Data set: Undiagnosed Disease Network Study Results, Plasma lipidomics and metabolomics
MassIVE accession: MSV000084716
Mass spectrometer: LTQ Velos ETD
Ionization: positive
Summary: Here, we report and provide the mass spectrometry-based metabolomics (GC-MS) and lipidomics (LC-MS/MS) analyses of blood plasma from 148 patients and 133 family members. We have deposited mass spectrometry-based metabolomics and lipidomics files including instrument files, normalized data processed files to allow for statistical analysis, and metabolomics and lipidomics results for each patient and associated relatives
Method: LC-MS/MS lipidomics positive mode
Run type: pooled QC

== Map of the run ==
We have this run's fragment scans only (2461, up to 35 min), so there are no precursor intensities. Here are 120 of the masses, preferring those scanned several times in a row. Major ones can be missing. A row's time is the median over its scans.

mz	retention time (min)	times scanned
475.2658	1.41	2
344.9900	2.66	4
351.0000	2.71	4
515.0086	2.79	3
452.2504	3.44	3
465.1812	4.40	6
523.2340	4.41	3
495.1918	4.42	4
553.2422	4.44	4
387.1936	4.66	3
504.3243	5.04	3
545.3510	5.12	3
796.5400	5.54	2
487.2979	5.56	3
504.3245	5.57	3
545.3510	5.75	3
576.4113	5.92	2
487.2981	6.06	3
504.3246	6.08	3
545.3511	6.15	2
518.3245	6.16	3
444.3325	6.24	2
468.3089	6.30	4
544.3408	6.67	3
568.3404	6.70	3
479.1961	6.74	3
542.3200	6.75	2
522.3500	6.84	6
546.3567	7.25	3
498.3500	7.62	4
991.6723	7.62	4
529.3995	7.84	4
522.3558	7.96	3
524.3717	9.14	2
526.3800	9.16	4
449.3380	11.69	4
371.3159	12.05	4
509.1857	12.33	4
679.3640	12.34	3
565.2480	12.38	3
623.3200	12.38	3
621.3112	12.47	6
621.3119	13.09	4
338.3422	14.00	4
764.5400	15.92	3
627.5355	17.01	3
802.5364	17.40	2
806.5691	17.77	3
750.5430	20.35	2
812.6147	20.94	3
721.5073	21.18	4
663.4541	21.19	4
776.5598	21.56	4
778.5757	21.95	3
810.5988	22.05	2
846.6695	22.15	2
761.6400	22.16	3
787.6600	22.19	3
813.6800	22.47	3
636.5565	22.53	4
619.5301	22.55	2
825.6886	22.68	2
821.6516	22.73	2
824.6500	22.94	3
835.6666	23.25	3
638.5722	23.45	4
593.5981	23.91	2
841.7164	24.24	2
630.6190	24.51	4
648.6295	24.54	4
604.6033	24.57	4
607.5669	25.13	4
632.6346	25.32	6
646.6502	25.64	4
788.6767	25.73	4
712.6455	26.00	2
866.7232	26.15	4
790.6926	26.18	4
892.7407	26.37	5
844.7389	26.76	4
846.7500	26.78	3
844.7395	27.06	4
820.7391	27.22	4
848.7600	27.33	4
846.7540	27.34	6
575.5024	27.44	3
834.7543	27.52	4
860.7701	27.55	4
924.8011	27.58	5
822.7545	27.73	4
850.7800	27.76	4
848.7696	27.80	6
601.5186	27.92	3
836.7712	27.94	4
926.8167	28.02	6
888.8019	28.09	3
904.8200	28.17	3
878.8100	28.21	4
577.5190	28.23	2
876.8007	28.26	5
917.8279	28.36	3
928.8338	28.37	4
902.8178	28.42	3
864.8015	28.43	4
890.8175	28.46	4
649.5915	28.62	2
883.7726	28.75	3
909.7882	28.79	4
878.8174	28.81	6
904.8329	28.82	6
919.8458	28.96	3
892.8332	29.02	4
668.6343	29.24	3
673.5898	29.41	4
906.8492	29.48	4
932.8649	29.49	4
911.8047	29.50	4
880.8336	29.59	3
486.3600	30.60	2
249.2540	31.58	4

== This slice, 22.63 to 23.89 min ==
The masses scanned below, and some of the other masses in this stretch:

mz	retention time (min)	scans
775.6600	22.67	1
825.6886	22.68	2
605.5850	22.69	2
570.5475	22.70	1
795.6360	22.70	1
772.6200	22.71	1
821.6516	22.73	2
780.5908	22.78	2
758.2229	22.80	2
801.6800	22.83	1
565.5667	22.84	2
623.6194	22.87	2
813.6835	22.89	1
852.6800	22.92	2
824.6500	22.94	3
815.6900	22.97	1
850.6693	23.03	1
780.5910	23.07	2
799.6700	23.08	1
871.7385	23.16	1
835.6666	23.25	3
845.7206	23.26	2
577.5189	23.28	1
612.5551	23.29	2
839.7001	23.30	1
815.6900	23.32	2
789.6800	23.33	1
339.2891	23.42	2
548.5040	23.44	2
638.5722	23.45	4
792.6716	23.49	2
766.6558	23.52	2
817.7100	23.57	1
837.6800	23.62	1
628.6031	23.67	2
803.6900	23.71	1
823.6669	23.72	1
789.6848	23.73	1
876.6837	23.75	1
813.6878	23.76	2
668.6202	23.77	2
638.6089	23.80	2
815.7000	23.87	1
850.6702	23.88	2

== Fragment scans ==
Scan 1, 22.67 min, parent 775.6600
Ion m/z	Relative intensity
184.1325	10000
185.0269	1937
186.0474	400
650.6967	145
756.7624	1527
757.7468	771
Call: Tentatively the lipid PE-Cer 42:1;O2 (C44H89N2O6P, [M+H]+). The selected precursor is its M+2 isotope peak.

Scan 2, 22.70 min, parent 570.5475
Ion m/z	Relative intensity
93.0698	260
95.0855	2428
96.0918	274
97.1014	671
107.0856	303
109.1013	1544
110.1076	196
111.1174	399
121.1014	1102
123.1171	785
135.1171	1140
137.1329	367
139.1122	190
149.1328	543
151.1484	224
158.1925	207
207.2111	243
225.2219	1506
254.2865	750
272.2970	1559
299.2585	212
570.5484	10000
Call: Ion formula probably C35H72NO4+. A better scan would help confirm this.
Peak assignments: 93.0698 C7H9+ | 95.0855 C7H11+ | 97.1014 C7H13+ | 107.0856 C8H11+ | 109.1013 C8H13+ | 111.1174 C8H15+ | 121.1014 C9H13+ | 123.1171 C9H15+ | 135.1171 C10H15+ | 137.1329 C10H17+ | 139.1122 C9H15O+ | 149.1328 C11H17+ | 151.1484 C11H19+ | 207.2111 C15H27+ | 225.2219 C15H29O+ | 299.2585 C18H35O3+ | 570.5484 precursor

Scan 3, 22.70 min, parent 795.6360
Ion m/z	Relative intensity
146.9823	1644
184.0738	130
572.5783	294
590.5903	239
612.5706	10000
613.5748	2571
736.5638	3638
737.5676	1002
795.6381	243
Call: Likely formula C44H89N2O6P ([M+Na]+, ion C44H89N2NaO6P+). Class: Sphingolipids.
Peak assignments: 146.9823 C2H5NaO4P+ | 736.5638 C41H80NNaO6P+ (C3H9N lost) | 795.6381 precursor

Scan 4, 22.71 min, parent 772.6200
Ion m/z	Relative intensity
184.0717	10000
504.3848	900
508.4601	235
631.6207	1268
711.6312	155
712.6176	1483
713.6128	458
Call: Ion formula probably C44H87NO7P+.

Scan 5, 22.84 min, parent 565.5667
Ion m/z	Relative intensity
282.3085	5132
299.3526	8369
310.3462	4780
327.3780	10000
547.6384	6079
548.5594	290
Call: Ion formula probably C36H73N2O2+. A better scan would help confirm this. Some main peaks are unassigned, so the spectrum may be mixed.

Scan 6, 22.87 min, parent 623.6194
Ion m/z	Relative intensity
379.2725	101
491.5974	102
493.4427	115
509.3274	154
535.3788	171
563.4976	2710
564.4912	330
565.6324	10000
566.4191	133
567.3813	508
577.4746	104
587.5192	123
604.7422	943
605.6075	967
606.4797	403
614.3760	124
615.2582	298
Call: Likely inorganic or metal-containing ion. A better scan would help confirm this.

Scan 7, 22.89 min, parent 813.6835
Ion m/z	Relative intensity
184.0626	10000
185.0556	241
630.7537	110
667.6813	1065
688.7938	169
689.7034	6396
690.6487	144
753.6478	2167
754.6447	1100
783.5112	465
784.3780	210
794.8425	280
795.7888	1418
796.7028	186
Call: Probably SM 42:2;O2, C47H93N2O6P, as [M+H]+. A better scan would help confirm this.
Peak assignments: 184.0626 C11H8N2O+• | 754.6447 C45H89NO5P+ (C2H5NO lost)

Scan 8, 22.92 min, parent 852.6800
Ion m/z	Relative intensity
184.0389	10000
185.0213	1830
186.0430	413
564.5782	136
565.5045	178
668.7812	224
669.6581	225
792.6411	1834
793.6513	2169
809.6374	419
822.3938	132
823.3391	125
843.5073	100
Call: Likely formula C50H94NO7P ([M+H]+, ion C50H95NO7P+). A better scan would help confirm this.
Peak assignments: 184.0389 C11H6NO2+ | 185.0213 C4H10O6P+ | 792.6411 C48H89O6P+• | 793.6513 C48H90O6P+ (C2H5NO lost)

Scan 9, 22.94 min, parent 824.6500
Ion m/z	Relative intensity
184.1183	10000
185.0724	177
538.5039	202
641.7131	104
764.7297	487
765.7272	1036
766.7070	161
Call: Ion formula probably C48H91NO7P+. A better scan would help confirm this. Some main peaks are unassigned, so the spectrum may be mixed.

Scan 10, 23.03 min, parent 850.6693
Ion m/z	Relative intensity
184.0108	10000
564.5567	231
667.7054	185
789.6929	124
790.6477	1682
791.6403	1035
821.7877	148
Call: Ion formula probably C50H93NO7P+. Some main peaks are unassigned, so the spectrum may be mixed.

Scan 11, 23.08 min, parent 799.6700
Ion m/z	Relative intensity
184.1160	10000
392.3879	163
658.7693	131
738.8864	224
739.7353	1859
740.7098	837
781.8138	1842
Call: Ion formula probably C46H92N2O6P+. Some main peaks are unassigned, so the spectrum may be mixed.

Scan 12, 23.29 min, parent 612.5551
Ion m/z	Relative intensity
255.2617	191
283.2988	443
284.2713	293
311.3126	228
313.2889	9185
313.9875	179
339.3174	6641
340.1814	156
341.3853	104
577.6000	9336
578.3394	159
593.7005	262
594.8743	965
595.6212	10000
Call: Ion formula C37H74NO5+; adduct and structure open. A better scan would help confirm this. Some main peaks are unassigned, so the spectrum may be mixed.

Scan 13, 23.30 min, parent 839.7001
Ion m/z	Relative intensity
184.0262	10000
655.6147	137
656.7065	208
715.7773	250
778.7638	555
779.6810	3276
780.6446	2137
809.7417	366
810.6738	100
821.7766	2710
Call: Ion formula C49H96N2O6P+; adduct and structure open. A better scan would help confirm this.

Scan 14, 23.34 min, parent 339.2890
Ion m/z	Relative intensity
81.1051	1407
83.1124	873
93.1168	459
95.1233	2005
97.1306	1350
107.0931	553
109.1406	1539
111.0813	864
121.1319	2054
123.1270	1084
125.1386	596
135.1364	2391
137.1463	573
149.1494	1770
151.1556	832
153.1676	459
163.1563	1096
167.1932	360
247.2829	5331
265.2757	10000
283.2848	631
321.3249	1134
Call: Ion formula probably C21H39O3+. A better scan would help confirm this.

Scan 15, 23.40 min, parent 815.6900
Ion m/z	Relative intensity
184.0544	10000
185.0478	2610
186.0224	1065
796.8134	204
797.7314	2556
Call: Ion formula probably C47H94N2O6P+. The selected precursor is its M+2 isotope peak.

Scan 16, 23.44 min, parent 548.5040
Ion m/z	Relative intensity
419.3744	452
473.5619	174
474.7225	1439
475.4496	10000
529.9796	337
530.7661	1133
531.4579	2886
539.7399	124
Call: Likely Irganox 1076, CCCCCCCCCCCCCCCCCCOC(=O)CCc1cc(C(C)(C)C)c(O)c(C(C)(C)C)c1 or a close isomer (C35H62O3, [M+NH4]+). Class: Fatty Acyls. A better scan would help confirm this.
Peak assignments: 475.4496 C32H59O2+ (C3H7NO lost)

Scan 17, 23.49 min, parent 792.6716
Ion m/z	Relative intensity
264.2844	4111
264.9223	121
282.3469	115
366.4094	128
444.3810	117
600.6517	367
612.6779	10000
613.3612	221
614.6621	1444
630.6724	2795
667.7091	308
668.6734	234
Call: Ion formula C48H90NO7+; adduct and structure open. A better scan would help confirm this.

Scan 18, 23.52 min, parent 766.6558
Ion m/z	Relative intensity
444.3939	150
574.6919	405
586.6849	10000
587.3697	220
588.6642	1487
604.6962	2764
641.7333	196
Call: Ion formula C46H88NO7+; adduct and structure open. A better scan would help confirm this. Some main peaks are unassigned, so the spectrum may be mixed.

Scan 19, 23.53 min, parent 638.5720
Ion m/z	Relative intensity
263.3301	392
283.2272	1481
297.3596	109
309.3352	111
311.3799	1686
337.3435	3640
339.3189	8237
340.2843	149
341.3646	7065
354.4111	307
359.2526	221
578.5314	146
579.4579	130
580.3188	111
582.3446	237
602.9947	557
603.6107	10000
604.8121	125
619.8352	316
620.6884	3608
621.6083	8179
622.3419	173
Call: Ion formula probably C39H76NO5+. A better scan would help confirm this. Some main peaks are unassigned, so the spectrum may be mixed.

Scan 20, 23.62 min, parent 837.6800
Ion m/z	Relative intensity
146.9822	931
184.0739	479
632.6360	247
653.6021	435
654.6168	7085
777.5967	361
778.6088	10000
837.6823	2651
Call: Probably SM 42:1;O2, C47H95N2O6P, as [M+Na]+.
Peak assignments: 146.9822 C2H5NaO4P+ | 778.6088 C44H86NNaO6P+ (C3H9N lost) | 837.6823 precursor

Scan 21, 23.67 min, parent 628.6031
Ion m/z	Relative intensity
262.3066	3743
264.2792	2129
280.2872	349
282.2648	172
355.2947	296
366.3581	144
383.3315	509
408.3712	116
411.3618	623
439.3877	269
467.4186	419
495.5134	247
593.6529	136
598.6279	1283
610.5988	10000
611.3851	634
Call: Ion formula C42H78NO2+; adduct and structure open. A better scan would help confirm this.

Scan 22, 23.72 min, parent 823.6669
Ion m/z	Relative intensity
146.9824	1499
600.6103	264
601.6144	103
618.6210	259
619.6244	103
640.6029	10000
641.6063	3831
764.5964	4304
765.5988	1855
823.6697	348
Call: Likely formula C46H93N2O6P ([M+Na]+, ion C46H93N2NaO6P+). Class: Sphingolipids.
Peak assignments: 146.9824 C2H5NaO4P+ | 764.5964 C43H84NNaO6P+ (C3H9N lost) | 823.6697 precursor

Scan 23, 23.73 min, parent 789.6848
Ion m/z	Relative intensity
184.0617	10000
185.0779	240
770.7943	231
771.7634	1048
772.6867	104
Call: Ion formula probably C45H94N2O6P+.

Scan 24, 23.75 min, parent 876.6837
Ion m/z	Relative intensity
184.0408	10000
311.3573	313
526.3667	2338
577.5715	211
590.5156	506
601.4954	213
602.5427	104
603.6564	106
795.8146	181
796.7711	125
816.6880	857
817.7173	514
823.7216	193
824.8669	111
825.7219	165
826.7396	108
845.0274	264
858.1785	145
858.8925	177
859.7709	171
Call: Ion formula probably C52H95NO7P+. A better scan would help confirm this.

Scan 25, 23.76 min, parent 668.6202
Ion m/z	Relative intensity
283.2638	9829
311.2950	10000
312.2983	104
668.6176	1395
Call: Ion formula probably C41H82NO5+.
Peak assignments: 283.2638 C18H35O2+ | 311.2950 C20H39O2+ | 668.6176 precursor

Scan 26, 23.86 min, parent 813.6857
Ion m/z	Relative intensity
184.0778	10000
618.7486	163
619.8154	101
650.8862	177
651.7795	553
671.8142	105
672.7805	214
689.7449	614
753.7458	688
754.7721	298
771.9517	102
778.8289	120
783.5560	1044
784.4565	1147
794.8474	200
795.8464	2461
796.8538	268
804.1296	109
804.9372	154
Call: Ion formula probably C47H94N2O6P+.

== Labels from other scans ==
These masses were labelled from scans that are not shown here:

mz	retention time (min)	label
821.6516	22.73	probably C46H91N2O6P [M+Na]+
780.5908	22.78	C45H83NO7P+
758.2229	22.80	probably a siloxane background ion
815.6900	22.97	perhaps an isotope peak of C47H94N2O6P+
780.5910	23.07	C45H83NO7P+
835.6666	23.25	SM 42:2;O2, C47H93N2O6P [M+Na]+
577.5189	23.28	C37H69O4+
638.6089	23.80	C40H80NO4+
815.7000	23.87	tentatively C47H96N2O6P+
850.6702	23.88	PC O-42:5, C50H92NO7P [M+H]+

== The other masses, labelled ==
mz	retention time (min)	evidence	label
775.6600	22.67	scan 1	perhaps an isotope peak of C44H90N2O6P+
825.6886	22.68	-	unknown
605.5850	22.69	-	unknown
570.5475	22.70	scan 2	tentatively C35H72NO4+
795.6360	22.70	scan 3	probably C44H89N2O6P [M+Na]+
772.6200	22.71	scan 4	tentatively C44H87NO7P+
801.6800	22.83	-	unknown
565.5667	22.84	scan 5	tentatively C36H73N2O2+ (the spectrum may be mixed)
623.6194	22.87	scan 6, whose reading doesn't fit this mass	unknown
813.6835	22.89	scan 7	likely SM 42:2;O2, C47H93N2O6P [M+H]+
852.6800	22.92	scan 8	probably C50H94NO7P [M+H]+
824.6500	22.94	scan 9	tentatively C48H91NO7P+ (the spectrum may be mixed)
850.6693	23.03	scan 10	tentatively C50H93NO7P+ (the spectrum may be mixed)
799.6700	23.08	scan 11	tentatively C46H92N2O6P+ (the spectrum may be mixed)
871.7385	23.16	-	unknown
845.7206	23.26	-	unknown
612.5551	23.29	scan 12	probably C37H74NO5+ (the spectrum may be mixed)
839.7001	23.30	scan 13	probably C49H96N2O6P+
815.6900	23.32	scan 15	perhaps an isotope peak of C47H94N2O6P+
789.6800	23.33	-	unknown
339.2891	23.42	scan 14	tentatively C21H39O3+
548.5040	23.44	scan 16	likely Irganox 1076 or an isomer, C35H62O3 [M+NH4]+, usually a lab contaminant
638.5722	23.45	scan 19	tentatively C39H76NO5+ (the spectrum may be mixed)
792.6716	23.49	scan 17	probably C48H90NO7+
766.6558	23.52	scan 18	probably C46H88NO7+ (the spectrum may be mixed)
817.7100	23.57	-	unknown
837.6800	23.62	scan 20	likely SM 42:1;O2, C47H95N2O6P [M+Na]+
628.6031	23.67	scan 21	probably C42H78NO2+
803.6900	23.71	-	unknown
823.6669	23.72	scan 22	probably C46H93N2O6P [M+Na]+
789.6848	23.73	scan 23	tentatively C45H94N2O6P+
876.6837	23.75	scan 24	tentatively C52H95NO7P+
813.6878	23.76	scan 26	tentatively C47H94N2O6P+
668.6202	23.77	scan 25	tentatively C41H82NO5+